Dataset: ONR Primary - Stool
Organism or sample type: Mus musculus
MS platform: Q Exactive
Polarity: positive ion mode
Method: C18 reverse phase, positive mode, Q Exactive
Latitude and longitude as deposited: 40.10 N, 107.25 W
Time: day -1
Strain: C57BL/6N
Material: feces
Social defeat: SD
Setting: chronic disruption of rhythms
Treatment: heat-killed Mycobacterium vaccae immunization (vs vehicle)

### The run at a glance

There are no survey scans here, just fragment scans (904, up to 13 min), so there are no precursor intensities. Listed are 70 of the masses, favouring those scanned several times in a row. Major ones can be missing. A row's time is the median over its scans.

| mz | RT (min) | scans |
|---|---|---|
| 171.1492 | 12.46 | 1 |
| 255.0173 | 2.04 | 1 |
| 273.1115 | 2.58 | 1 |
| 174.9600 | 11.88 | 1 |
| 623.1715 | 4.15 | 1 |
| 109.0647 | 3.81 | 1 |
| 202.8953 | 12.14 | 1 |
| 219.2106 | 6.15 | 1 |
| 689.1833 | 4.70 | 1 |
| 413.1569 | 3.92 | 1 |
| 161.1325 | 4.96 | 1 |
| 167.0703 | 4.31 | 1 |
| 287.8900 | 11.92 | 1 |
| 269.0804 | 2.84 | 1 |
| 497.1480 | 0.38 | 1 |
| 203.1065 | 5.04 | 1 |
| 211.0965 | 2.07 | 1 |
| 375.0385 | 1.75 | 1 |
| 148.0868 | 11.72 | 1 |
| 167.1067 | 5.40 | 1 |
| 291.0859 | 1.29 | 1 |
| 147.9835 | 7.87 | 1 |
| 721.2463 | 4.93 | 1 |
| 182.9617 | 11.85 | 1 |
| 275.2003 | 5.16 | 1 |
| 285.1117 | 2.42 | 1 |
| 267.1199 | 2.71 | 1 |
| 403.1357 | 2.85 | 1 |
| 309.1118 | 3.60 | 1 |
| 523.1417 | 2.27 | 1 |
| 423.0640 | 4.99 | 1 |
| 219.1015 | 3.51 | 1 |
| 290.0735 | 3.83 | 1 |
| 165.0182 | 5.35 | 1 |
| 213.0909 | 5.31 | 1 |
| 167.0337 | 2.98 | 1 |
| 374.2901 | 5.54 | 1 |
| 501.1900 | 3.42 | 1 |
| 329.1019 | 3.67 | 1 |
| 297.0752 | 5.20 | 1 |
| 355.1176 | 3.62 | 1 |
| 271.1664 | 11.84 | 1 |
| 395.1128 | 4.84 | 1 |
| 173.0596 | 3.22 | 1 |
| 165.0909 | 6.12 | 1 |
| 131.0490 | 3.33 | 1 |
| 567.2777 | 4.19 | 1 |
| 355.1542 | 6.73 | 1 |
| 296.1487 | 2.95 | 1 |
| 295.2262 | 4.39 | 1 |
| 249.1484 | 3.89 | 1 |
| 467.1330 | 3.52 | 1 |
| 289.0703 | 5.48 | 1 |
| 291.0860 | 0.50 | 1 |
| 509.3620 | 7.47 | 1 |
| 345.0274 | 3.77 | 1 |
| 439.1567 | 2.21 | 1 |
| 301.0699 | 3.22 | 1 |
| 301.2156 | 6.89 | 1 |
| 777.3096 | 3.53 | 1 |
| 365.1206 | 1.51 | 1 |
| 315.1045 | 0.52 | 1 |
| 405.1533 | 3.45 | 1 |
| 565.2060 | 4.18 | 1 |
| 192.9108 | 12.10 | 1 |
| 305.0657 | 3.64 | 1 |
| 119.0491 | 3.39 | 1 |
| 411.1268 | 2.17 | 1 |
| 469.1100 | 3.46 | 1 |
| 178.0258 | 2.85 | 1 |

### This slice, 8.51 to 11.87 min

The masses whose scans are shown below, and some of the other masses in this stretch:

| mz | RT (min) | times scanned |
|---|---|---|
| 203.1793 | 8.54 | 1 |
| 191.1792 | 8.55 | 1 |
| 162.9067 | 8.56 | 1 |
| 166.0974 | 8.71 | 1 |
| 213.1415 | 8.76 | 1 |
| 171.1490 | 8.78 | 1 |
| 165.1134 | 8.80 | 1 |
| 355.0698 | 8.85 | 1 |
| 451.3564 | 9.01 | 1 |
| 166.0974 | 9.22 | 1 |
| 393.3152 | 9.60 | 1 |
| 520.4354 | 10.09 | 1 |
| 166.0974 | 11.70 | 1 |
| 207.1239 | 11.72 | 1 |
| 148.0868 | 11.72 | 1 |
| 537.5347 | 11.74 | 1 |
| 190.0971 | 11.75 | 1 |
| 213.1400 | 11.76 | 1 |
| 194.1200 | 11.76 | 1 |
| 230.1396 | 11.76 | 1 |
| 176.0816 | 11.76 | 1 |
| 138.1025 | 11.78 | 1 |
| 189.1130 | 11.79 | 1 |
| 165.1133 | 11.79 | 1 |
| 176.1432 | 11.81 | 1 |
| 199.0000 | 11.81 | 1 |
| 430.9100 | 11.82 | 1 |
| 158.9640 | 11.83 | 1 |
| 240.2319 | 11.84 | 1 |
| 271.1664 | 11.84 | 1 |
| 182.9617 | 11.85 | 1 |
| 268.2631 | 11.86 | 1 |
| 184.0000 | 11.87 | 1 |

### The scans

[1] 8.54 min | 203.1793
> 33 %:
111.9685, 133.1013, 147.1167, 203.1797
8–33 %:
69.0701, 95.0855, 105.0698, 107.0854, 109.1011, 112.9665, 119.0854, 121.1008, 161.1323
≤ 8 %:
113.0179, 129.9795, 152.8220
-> Ion formula C15H23+; adduct and structure open.

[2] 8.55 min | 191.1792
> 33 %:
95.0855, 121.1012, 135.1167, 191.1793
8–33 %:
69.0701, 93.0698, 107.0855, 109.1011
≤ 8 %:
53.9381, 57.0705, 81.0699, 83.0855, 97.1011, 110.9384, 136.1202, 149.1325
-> Fragments: 135.1167 C10H15+, 121.1012 C9H13+, 109.1011 C8H13+, 95.0855 C7H11+. Ion formula C14H23+; adduct and structure open.

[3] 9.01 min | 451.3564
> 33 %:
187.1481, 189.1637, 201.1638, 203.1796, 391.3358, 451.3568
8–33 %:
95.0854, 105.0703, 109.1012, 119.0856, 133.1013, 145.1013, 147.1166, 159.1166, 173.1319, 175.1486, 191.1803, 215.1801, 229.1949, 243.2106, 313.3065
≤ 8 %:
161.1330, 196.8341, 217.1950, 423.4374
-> Peaks explained: 391.3358 C29H43+, 203.1796 C15H23+, 201.1638 C15H21+, 189.1637 C14H21+. Ion formula C31H47O2+; adduct and structure open. Class: Prenol lipids.

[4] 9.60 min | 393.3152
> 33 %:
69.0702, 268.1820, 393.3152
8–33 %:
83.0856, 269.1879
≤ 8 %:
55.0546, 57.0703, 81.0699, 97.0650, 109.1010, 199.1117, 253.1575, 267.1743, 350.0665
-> Assigned ions: 267.1743 C19H23O+, 109.1010 C8H13+, 83.0856 C6H11+, 81.0699 C6H9+, 69.0702 C5H9+, 57.0703 C4H9+. Ion formula C28H41O+; adduct and structure open. Class: Steroids and steroid derivatives.

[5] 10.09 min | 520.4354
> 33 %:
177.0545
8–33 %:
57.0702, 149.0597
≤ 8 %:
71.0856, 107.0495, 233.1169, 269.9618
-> Assigned ions: 177.0545 C10H9O3+, 149.0597 C9H9O2+. Ion C32H58NO4+, likely [M+NH4]+ of C32H54O4; structure open.

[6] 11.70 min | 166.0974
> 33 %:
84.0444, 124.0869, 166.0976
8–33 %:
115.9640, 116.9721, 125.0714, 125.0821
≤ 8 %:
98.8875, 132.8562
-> Ion formula C8H12N3O+; adduct and structure open.

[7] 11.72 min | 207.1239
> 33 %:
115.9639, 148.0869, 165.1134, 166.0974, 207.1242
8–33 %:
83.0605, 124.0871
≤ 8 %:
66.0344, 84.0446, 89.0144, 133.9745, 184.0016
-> Peaks explained: 166.0974 C8H12N3O+, 165.1134 C8H13N4+, 148.0869 C8H10N3+, 124.0871 C6H10N3+. Ion formula C10H15N4O+; adduct and structure open.

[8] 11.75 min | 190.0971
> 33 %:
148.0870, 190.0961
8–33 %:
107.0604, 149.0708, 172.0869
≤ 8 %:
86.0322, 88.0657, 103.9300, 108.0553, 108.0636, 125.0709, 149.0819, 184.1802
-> Peaks explained: 172.0869 C10H10N3+, 149.0708 C8H9N2O+, 148.0870 C8H10N3+, 107.0604 C6H7N2+. Ion C10H12N3O+, likely [M+H]+ of C10H11N3O; structure open.

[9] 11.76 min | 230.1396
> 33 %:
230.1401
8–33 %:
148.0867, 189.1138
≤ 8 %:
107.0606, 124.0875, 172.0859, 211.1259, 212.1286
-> Fragment formulas: 189.1138 C10H13N4+, 148.0867 C8H10N3+. Ion formula C12H16N5+; adduct and structure open. Class: Diazines.

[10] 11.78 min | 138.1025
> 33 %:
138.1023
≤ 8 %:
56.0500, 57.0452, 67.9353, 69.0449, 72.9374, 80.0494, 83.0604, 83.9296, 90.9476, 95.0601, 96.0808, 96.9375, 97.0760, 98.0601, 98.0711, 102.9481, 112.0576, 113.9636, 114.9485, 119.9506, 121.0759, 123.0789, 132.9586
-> Fragments: 121.0759 C7H9N2+, 97.0760 C5H9N2+, 96.0808 C6H10N+, 80.0494 C5H6N+, 57.0452 C2H5N2+, 56.0500 C3H6N+. Ion formula C7H12N3+; adduct and structure open.

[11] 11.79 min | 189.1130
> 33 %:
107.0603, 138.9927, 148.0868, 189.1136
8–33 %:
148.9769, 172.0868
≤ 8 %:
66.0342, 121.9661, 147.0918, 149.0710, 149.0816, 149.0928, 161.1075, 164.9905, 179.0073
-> Fragment formulas: 172.0868 C10H10N3+, 148.0868 C8H10N3+, 107.0603 C6H7N2+, 66.0342 C4H4N+. Ion formula C10H13N4+; adduct and structure open. May be an in-source fragment.

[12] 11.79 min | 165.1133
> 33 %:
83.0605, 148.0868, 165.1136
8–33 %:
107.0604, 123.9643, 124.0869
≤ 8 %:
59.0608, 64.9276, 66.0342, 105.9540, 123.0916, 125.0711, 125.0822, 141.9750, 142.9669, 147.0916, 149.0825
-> Assigned product ions: 148.0868 C8H10N3+, 125.0822 C5H9N4+, 124.0869 C6H10N3+, 107.0604 C6H7N2+, 83.0605 C4H7N2+, 66.0342 C4H4N+. Ion formula C8H13N4+; adduct and structure open.

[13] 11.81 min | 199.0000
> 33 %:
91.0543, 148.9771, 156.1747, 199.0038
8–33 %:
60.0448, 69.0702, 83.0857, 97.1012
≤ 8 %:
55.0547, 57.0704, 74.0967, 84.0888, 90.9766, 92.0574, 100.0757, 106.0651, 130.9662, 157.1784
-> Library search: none. Formula: undetermined.

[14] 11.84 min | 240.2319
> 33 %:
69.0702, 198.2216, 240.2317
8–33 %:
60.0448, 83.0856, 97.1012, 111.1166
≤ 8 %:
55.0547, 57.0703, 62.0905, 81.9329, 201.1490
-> Ion formula C15H30NO+; adduct and structure open.

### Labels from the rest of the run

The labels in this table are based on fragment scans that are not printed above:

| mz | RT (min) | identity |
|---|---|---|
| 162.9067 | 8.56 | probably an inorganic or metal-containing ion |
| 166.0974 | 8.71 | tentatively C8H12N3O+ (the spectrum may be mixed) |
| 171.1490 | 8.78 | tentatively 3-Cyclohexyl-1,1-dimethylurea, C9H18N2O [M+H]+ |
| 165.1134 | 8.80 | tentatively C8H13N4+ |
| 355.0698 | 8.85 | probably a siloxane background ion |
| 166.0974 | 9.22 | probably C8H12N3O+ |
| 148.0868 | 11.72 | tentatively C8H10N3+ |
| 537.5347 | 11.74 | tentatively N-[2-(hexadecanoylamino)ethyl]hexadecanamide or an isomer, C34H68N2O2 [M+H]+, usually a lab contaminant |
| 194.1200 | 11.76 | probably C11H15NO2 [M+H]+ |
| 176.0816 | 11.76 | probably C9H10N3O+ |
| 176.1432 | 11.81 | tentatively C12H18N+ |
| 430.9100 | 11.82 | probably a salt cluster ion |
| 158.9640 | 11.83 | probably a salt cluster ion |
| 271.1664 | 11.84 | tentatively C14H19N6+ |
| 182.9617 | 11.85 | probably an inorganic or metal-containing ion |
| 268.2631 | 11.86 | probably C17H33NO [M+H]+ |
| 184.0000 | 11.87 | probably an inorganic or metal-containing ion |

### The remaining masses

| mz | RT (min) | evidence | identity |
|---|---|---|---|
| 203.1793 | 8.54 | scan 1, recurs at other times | C15H23+ (perhaps background, or a peak's tail) |
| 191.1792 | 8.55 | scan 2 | C14H23+ |
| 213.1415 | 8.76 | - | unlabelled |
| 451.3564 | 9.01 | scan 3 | C31H47O2+ |
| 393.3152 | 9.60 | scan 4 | C28H41O+ |
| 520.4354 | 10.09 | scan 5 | probably C32H54O4 [M+NH4]+ |
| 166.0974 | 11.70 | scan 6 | C8H12N3O+ |
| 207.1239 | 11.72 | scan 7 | C10H15N4O+ |
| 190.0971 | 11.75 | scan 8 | probably C10H11N3O [M+H]+ |
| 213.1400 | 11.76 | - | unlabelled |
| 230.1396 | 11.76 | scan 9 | C12H16N5+ |
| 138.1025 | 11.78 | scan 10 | C7H12N3+ |
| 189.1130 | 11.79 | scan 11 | C10H13N4+ |
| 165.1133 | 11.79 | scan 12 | C8H13N4+ |
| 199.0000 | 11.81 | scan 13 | unlabelled |
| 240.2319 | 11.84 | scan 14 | C15H30NO+ |